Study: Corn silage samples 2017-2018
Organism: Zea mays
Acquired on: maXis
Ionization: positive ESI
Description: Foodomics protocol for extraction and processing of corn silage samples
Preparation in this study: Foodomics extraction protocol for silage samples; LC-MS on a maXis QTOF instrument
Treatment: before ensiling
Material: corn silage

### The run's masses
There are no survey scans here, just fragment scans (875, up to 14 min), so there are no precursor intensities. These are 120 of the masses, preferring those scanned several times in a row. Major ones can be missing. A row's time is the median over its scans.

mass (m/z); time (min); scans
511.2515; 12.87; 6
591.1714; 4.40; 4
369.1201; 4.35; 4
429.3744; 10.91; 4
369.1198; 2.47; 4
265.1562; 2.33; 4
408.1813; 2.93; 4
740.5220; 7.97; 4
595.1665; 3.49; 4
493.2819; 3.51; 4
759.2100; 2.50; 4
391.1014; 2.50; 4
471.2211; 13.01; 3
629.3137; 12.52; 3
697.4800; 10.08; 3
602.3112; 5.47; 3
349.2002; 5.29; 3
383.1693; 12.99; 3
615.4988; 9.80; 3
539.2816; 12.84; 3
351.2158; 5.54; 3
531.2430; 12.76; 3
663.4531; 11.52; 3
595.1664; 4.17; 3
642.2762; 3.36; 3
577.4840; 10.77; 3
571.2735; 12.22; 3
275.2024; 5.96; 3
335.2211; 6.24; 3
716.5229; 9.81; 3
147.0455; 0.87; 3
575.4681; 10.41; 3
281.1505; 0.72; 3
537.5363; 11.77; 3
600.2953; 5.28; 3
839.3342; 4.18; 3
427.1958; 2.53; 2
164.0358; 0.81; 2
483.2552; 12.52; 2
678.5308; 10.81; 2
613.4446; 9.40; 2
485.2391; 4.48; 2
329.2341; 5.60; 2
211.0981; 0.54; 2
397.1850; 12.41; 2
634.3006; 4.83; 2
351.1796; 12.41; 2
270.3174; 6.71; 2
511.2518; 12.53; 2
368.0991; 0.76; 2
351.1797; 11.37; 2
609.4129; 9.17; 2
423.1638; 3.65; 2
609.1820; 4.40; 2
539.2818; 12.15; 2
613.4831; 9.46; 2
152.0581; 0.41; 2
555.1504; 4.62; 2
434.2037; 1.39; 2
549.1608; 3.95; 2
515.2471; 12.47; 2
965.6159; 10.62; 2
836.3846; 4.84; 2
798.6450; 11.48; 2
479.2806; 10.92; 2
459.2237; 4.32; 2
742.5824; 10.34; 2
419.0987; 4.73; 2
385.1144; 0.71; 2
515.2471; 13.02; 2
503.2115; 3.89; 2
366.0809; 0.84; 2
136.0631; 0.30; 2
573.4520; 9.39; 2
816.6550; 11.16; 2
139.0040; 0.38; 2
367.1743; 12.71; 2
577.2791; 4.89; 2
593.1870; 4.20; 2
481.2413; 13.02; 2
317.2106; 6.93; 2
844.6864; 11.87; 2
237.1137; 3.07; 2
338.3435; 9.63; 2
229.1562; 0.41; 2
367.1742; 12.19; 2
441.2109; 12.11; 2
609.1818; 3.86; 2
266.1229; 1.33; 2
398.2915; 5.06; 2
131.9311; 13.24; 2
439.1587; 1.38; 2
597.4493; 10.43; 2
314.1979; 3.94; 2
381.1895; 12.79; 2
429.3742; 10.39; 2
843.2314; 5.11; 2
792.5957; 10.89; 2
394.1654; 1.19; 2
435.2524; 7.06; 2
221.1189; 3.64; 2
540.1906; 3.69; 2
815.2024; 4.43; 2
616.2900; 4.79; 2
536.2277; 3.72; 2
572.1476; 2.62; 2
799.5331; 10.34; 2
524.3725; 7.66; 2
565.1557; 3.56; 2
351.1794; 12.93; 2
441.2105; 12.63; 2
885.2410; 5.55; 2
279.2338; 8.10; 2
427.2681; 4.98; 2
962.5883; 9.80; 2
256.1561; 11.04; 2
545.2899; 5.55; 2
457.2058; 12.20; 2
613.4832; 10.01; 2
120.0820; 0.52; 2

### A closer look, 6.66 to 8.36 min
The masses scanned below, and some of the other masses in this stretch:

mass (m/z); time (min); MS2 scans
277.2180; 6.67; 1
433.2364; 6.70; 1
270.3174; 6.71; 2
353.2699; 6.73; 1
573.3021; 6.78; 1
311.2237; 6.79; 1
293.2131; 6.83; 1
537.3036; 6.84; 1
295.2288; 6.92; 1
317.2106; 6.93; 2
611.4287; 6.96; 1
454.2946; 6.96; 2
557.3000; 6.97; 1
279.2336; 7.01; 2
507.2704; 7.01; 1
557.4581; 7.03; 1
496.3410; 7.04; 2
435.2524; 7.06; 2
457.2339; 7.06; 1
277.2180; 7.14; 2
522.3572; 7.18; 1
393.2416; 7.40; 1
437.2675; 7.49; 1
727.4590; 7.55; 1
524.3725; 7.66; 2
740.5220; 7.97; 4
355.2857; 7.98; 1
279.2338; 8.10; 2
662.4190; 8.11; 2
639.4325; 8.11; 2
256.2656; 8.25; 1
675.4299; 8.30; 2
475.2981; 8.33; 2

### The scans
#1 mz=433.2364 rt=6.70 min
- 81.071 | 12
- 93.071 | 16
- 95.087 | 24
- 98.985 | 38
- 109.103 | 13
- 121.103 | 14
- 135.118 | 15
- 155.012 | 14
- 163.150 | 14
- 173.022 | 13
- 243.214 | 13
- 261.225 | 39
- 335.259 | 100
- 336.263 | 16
Likely formula C21H37O7P ([M+H]+, ion C21H38O7P+). Likely class: Glycerophospholipids.
Fragment ions: 335.259 C21H35O3+ loss of H3PO4 | 261.225 C18H29O+ loss of C3H9O6P | 243.214 C18H27+ | 173.022 C3H10O6P+ | 163.150 C12H19+ | 155.012 C3H8O5P+ | 135.118 C10H15+ | 121.103 C9H13+ | 109.103 C8H13+ | 98.985 H4O4P+ | 95.087 C7H11+ | 93.071 C7H9+ | 81.071 C6H9+

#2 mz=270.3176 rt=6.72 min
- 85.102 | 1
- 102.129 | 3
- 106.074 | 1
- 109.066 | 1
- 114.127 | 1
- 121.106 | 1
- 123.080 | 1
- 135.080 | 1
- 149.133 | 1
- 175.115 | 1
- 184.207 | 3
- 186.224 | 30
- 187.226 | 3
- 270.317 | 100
The ion is C18H40N+. Likely class: Organonitrogen compounds.
Fragment ions: 270.317 C18H40N+ (precursor) | 186.224 C12H28N+ loss of C6H12 | 184.207 C12H26N+ loss of C6H14 | 102.129 C6H16N+ loss of C12H24

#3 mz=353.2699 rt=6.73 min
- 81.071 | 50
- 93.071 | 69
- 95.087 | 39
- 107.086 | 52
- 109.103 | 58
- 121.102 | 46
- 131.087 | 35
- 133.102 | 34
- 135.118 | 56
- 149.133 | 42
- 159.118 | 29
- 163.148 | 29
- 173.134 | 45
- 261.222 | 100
Tentatively the lipid MG 18:3 (C21H36O4, [M+H]+).
Fragment ions: 261.222 C18H29O+ loss of C3H8O3 | 173.134 C13H17+ | 159.118 C12H15+ | 149.133 C11H17+ | 135.118 C10H15+ | 133.102 C10H13+ | 131.087 C10H11+ | 121.102 C9H13+ | 109.103 C8H13+ | 107.086 C8H11+ | 95.087 C7H11+ | 93.071 C7H9+ | 81.071 C6H9+

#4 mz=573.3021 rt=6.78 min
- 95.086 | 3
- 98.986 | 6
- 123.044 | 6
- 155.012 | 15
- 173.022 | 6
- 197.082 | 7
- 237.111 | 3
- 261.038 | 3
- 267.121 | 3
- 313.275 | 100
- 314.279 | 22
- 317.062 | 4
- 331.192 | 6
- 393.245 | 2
Probably LPI 16:0, C25H49O12P, as [M+H]+.
Fragment ions: 331.192 C13H32O7P+ | 313.275 C19H37O3+ | 197.082 C10H13O4+ | 173.022 C3H10O6P+ | 155.012 C3H8O5P+ | 98.986 H4O4P+

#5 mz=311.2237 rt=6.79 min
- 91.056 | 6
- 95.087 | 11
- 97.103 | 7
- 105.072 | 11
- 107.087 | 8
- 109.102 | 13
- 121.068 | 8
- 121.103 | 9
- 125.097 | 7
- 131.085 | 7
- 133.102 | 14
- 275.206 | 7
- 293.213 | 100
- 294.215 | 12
The ion is C18H31O4+.
Fragment ions: 293.213 C18H29O3+ loss of H2O | 133.102 C10H13+ loss of C8H18O4 | 125.097 C8H13O+ loss of C10H18O3 | 121.103 C9H13+ loss of C9H18O4 | 109.102 C8H13+ | 107.087 C8H11+ | 105.072 C8H9+ | 97.103 C7H13+ | 95.087 C7H11+ | 91.056 C7H7+

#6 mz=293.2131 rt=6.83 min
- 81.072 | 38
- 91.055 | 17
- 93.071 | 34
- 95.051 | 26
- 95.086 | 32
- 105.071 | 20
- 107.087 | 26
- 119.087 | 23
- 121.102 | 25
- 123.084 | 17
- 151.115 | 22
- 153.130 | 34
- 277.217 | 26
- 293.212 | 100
The ion is C18H29O3+. Likely class: Fatty Acyls.
Fragment ions: 293.212 C18H29O3+ (precursor) | 153.130 C10H17O+ loss of C8H12O2 | 151.115 C10H15O+ loss of C8H14O2 | 121.102 C9H13+ loss of C9H16O3 | 119.087 C9H11+ loss of C9H18O3 | 107.087 C8H11+ loss of C10H18O3 | 105.071 C8H9+ loss of C10H20O3 | 95.086 C7H11+ loss of C11H18O3 | 95.051 C6H7O+ loss of C12H22O2 | 93.071 C7H9+ | 91.055 C7H7+ | 81.072 C6H9+

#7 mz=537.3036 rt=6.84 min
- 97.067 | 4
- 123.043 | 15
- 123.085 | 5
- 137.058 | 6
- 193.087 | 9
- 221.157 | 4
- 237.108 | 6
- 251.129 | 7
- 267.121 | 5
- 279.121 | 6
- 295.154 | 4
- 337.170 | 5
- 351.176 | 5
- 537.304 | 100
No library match. No formula scored well. Small ions: 97.067 C6H9O+.

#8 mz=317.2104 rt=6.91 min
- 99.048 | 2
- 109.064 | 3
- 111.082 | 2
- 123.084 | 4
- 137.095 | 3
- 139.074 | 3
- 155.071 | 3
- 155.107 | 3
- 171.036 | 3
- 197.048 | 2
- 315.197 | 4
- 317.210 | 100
The ion is C18H30NaO3+. Another ion of the same compound would help confirm this.
Fragment ions: 317.210 C18H30NaO3+ (precursor) | 139.074 C6H12NaO2+ loss of C12H18O | 137.095 C7H14NaO+ loss of C11H16O2 | 111.082 C7H11O+ | 109.064 C5H10NaO+

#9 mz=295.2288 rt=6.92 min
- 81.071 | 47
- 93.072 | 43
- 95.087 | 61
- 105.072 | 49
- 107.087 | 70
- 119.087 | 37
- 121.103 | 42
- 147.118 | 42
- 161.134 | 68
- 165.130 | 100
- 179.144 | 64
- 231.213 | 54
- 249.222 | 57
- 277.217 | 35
The ion is C18H31O3+.
Structure candidates for C18H30O3 [M+H]+, most likely first: CCCCCC1=C(CCCCCCCC(=O)O)CCC1=O (in silico) 10% | 8-(5-hexylfuran-2-yl)octanoic acid, CCCCCCc1ccc(CCCCCCCC(=O)O)o1 6% | 8-((1R,5S)-2-oxo-5-pentylcyclopent-3-en-1-yl)octanoic acid, CCCCCC1C=CC(=O)C1CCCCCCCC(=O)O 4% | 8-(3-hexylfuran-2-yl)octanoic acid, CCCCCCc1ccoc1CCCCCCCC(=O)O 4% | not listed 76%
Fragment ions: 277.217 C18H29O2+ loss of H2O | 249.222 C17H29O+ loss of CH2O2 | 231.213 C17H27+ loss of CH2O2 + H2O | 179.144 C12H19O+ loss of C6H12O2 | 165.130 C11H17O+ loss of C7H14O2 | 161.134 C12H17+ loss of C6H14O3 | 147.118 C11H15+ loss of C7H16O3 | 121.103 C9H13+ loss of C9H18O3 | 119.087 C9H11+ loss of C9H20O3 | 107.087 C8H11+ loss of C10H20O3 | 105.072 C8H9+ loss of C10H22O3 | 95.087 C7H11+ | 93.072 C7H9+ | 81.071 C6H9+

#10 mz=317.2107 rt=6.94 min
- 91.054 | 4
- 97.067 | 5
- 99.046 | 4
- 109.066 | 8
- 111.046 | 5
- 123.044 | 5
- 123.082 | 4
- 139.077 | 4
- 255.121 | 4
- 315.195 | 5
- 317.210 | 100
The ion is C18H30NaO3+. Another ion of the same compound would help confirm this.
Fragment ions: 317.210 C18H30NaO3+ (precursor) | 139.077 C8H11O2+ loss of C10H19NaO | 123.082 C8H11O+ loss of C10H19NaO2 | 123.044 C5H8NaO2+ loss of C13H22O | 111.046 C6H7O2+ | 109.066 C7H9O+ | 99.046 C5H7O2+ | 97.067 C6H9O+ | 91.054 C7H7+

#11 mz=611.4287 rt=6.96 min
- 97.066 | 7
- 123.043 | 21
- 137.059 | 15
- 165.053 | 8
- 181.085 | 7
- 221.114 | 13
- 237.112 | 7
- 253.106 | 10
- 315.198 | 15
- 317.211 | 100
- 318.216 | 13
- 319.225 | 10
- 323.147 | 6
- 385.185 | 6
Ion formula probably C33H59N2O8+.
Fragment ions: 319.225 C15H31N2O5+ | 317.211 C15H29N2O5+ | 315.198 C20H27O3+ | 237.112 C8H17N2O6+ | 221.114 C8H17N2O5+ | 181.085 C5H13N2O5+ | 165.053 C4H9N2O5+ | 123.043 C2H7N2O4+ | 97.066 C6H9O+

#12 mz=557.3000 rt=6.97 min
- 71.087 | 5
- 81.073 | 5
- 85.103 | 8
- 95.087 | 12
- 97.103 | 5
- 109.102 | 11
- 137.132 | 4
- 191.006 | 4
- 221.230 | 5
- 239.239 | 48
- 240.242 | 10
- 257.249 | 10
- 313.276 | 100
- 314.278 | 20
Tentatively the lipid SQMG 16:0 (C25H48O11S, [M+H]+).
Fragment ions: 313.276 C19H37O3+ | 257.249 C16H33O2+ | 239.239 C16H31O+ | 221.230 C16H29+ | 109.102 C8H13+ | 97.103 C7H13+ | 95.087 C7H11+ | 85.103 C6H13+ | 71.087 C5H11+

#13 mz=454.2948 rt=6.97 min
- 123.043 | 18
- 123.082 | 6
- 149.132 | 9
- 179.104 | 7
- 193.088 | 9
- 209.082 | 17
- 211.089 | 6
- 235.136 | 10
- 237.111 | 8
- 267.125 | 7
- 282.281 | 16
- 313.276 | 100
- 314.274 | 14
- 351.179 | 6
Level 3: LPE 16:0 | C21H44NO7P | [M+H]+.
Fragment ions: 314.274 C18H36NO3+ loss of C3H9O4P | 313.276 C19H37O3+ loss of C2H8NO4P | 282.281 C18H36NO+ loss of C3H9O6P | 235.136 C14H19O3+ | 209.082 C11H13O4+ | 193.088 C11H13O3+ | 123.082 C8H11O+

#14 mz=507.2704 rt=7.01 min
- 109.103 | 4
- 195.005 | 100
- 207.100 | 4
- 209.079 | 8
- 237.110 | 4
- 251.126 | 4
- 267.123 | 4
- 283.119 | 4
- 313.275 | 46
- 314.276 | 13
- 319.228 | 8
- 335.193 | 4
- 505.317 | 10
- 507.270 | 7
Probably LPG 16:0, C22H45O9P, as [M+Na]+.
Fragment ions: 507.270 C22H45NaO9P+ (precursor) | 313.275 C19H37O3+ loss of C3H8NaO6P | 195.005 C3H9NaO6P+ | 109.103 C8H13+

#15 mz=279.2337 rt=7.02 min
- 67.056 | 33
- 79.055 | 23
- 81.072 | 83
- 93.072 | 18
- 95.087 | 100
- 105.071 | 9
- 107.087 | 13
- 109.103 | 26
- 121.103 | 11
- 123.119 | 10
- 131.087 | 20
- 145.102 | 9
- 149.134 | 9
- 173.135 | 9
The ion is C18H31O2+. Likely class: Fatty Acyls.
Fragment ions: 149.134 C11H17+ loss of C7H14O2 | 145.102 C11H13+ | 131.087 C10H11+ | 123.119 C9H15+ loss of C9H16O2 | 121.103 C9H13+ loss of C9H18O2 | 109.103 C8H13+ loss of C10H18O2 | 107.087 C8H11+ loss of C10H20O2 | 105.071 C8H9+ loss of C10H22O2 | 95.087 C7H11+ loss of C11H20O2 | 93.072 C7H9+ loss of C11H22O2 | 81.072 C6H9+ loss of C12H22O2 | 79.055 C6H7+ | 67.056 C5H7+

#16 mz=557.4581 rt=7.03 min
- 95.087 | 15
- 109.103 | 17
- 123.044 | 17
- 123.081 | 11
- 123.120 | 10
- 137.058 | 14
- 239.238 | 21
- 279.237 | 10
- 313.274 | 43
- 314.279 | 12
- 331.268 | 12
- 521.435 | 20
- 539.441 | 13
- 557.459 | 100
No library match. No formula scored well. Small ions: 109.103 C8H13+, 95.087 C7H11+.

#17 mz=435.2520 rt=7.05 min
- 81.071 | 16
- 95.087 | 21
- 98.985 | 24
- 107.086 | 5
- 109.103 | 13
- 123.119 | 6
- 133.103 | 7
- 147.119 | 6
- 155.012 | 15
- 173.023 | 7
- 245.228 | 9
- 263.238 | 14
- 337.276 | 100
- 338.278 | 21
Tentatively the lipid LPA 18:2 (C21H39O7P, [M+H]+). A better scan would help confirm this.
Fragment ions: 337.276 C21H37O3+ loss of H3PO4 | 263.238 C18H31O+ loss of C3H9O6P | 245.228 C18H29+ | 173.023 C3H10O6P+ | 155.012 C3H8O5P+ | 147.119 C11H15+ | 133.103 C10H13+ | 123.119 C9H15+ | 109.103 C8H13+ | 107.086 C8H11+ | 98.985 H4O4P+ | 95.087 C7H11+ | 81.071 C6H9+

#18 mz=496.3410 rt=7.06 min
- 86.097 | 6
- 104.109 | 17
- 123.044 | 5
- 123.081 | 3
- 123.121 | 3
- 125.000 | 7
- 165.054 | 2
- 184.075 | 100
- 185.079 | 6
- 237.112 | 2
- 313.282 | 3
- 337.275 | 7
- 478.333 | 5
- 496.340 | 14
Level 3: LPC 16:0 | C24H50NO7P | [M+H]+.
Fragment ions: 496.340 C24H51NO7P+ (precursor) | 478.333 C24H49NO6P+ loss of H2O | 337.275 C21H37O3+ | 184.075 C5H15NO4P+ | 125.000 C2H6O4P+ | 104.109 C5H14NO+ | 86.097 C5H12N+

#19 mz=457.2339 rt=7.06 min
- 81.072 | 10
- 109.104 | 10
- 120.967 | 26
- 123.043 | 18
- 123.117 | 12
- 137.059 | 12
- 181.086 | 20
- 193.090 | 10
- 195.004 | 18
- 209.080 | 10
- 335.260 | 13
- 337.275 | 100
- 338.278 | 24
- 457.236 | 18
Elutes with scan 17, and together they fit one molecule, C21H39O7P, as [M+H]+ there and [M+Na]+ here. Probably LPA 18:2, C21H39O7P, as [M+Na]+.
Fragment ions: 457.236 C21H39NaO7P+ (precursor) | 337.275 C19H38NaO3+ loss of C2HO4P | 335.260 C19H36NaO3+ loss of C2H3O4P | 209.080 C9H14NaO4+ | 195.004 C3H9NaO6P+ | 137.059 C6H10NaO2+ | 123.043 C5H8NaO2+

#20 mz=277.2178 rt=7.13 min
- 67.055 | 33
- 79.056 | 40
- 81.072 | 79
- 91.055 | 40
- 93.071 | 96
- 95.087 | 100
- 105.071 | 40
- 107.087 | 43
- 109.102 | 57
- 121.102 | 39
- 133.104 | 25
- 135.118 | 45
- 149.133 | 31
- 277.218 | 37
The ion is C18H29O2+.
Fragment ions: 277.218 C18H29O2+ (precursor) | 149.133 C11H17+ loss of C7H12O2 | 135.118 C10H15+ loss of C8H14O2 | 121.102 C9H13+ loss of C9H16O2 | 109.102 C8H13+ loss of C10H16O2 | 107.087 C8H11+ loss of C10H18O2 | 105.071 C8H9+ loss of C10H20O2 | 95.087 C7H11+ loss of C11H18O2 | 93.071 C7H9+ loss of C11H20O2 | 91.055 C7H7+ loss of C11H22O2 | 81.072 C6H9+ loss of C12H20O2 | 79.056 C6H7+ loss of C12H22O2 | 67.055 C5H7+

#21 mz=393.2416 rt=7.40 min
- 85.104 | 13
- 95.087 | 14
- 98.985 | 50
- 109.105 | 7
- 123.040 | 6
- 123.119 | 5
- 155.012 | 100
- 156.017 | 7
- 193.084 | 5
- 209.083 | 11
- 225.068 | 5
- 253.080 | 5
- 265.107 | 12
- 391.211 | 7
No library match. No formula scored well. Small ions: 123.119 C9H15+, 95.087 C7H11+.

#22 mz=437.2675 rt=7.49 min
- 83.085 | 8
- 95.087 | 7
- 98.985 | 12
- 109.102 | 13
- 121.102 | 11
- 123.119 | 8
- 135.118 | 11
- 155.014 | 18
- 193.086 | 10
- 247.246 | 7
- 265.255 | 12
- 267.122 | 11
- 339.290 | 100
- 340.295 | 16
Tentatively the lipid LPA 18:1 (C21H41O7P, [M+H]+).
Fragment ions: 339.290 C21H39O3+ loss of H3PO4 | 265.255 C18H33O+ loss of C3H9O6P | 247.246 C18H31+ | 135.118 C10H15+ | 123.119 C9H15+ | 121.102 C9H13+ | 109.102 C8H13+ | 98.985 H4O4P+ | 95.087 C7H11+ | 83.085 C6H11+

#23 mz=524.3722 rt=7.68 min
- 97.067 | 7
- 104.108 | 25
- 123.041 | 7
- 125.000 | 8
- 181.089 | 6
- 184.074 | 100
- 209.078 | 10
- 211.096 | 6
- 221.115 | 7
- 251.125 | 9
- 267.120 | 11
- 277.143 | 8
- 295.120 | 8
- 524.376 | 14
LPC 18:0, C26H54NO7P, [M+H]+; lysophosphatidylcholine by its class-specific fragments. The spectrum gives chain length, not branching or attachment site.
Fragment ions: 524.376 C26H55NO7P+ (precursor) | 184.074 C5H15NO4P+ | 181.089 C10H13O3+ | 125.000 C2H6O4P+ | 104.108 C5H14NO+ | 97.067 C6H9O+

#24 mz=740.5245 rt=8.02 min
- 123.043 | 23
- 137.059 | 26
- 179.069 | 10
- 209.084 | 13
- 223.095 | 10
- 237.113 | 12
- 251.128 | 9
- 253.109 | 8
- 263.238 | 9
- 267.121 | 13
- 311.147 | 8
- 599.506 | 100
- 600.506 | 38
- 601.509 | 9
Fragments are those of a phosphatidylethanolamine. Mass fits PE 36:4, C41H74NO8P, as [M+H]+. Sum composition; the individual chains are not resolved.
Fragment ions: 600.506 C38H66NO4+ loss of C3H9O4P | 599.506 C39H67O4+ loss of C2H8NO4P | 267.121 C21H15+ | 263.238 C18H31O+ | 253.109 C13H17O5+ | 237.113 C13H17O4+ | 209.084 C11H13O4+

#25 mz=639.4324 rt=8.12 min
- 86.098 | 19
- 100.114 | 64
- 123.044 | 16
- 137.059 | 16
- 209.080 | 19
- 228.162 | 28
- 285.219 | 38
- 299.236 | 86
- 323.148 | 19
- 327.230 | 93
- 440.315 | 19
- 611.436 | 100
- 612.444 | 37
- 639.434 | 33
Likely formula C33H58N4O8 ([M+H]+, ion C33H59N4O8+). Likely class: Peptidomimetics.
Structure candidates for C33H58N4O8 [M+H]+, most likely first: Sporidesmolide-I, CC(C)CC1N=C(O)C(C(C)C)N=C(O)C(C(C)C)OC(=O)C(CC(C)C)N(C)C(=O)C(C(C)C)N=C(O)C(C(C)C)OC1=O 23% | CC(C)CC1NC(=O)C(C(C)C)NC(=O)CC(C)COC(=O)C(CC(C)C)N(C)C(=O)C(C(C)C)NC(=O)C(C(C)C)OC1=O 22% | not listed 55%
Fragment ions: 639.434 C33H59N4O8+ (precursor) | 440.315 C23H42N3O5+ loss of C10H17NO3 | 327.230 C17H31N2O4+ | 299.236 C16H31N2O3+ | 285.219 C15H29N2O3+ | 228.162 C12H22NO3+ | 209.080 C6H13N2O6+ | 100.114 C6H14N+ | 86.098 C5H12N+

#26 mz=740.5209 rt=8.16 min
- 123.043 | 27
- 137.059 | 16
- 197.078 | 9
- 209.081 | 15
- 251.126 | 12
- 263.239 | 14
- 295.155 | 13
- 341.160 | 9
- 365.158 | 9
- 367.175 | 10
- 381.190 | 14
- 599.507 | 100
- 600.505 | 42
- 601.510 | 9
Likely formula C41H74NO8P ([M+H]+, ion C41H75NO8P+). Likely class: Glycerophospholipids.
Fragment ions: 600.505 C38H66NO4+ loss of C3H9O4P | 599.507 C39H67O4+ loss of C2H8NO4P | 295.155 C16H23O5+ | 263.239 C18H31O+

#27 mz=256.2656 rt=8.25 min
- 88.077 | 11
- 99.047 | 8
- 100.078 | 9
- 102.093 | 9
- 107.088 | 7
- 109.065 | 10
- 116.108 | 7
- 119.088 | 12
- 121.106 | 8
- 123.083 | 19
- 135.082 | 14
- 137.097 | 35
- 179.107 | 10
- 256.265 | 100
The ion is C16H34NO+. A better scan would help confirm this.

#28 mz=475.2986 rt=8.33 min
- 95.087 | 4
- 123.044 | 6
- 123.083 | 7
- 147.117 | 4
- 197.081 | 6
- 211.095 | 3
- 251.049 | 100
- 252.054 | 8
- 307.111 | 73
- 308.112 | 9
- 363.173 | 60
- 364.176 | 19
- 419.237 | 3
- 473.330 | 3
Likely formula C28H43O4P ([M+H]+, ion C28H44O4P+). Likely class: Organic phosphoric acids and derivatives.
Fragment ions: 363.173 C20H28O4P+ loss of C8H16 | 307.111 C16H20O4P+ loss of C12H24 | 251.049 C12H12O4P+ | 123.083 C8H11O+ | 95.087 C7H11+

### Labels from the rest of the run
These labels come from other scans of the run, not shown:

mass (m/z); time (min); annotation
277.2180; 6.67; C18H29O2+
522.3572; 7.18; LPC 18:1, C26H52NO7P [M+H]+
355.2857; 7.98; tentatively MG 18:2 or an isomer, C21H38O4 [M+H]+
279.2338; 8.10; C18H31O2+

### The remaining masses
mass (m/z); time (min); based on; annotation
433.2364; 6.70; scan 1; probably C21H37O7P [M+H]+
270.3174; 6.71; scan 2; C18H40N+
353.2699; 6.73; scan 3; tentatively MG 18:3, C21H36O4 [M+H]+
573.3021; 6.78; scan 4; likely LPI 16:0, C25H49O12P [M+H]+
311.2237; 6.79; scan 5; C18H31O4+
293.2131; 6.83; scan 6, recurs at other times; C18H29O3+ (perhaps background, or a peak's tail)
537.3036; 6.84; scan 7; unassigned
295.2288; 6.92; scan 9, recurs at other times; C18H31O3+ (perhaps background, or a peak's tail)
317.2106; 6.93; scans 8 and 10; probably C18H30NaO3+
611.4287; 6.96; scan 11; tentatively C33H59N2O8+
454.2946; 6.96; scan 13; LPE 16:0, C21H44NO7P [M+H]+
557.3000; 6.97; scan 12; tentatively SQMG 16:0, C25H48O11S [M+H]+
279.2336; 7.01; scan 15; C18H31O2+
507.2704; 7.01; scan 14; likely LPG 16:0, C22H45O9P [M+Na]+
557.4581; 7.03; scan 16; unassigned
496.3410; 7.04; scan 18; LPC 16:0, C24H50NO7P [M+H]+
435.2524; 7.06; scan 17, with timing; probably [M+H]+ of the molecule that gives 457.2339 (likely LPA 18:2)
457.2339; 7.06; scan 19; likely LPA 18:2, C21H39O7P [M+Na]+
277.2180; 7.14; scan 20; C18H29O2+
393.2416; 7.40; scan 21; unassigned
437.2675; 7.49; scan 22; tentatively LPA 18:1, C21H41O7P [M+H]+
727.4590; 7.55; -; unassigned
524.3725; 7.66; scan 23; LPC 18:0, C26H54NO7P [M+H]+
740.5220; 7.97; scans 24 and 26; PE 36:4, C41H74NO8P [M+H]+
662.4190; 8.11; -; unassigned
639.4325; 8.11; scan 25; probably C33H58N4O8 [M+H]+
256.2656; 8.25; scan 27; probably C16H34NO+
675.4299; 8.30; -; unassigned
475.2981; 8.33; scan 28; probably C28H43O4P [M+H]+

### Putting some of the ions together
- At 7.06 min, 2 masses probably come from one molecule, likely LPA 18:2 (C21H39O7P): 457.2339 [M+Na]+ and 435.2524 [M+H]+.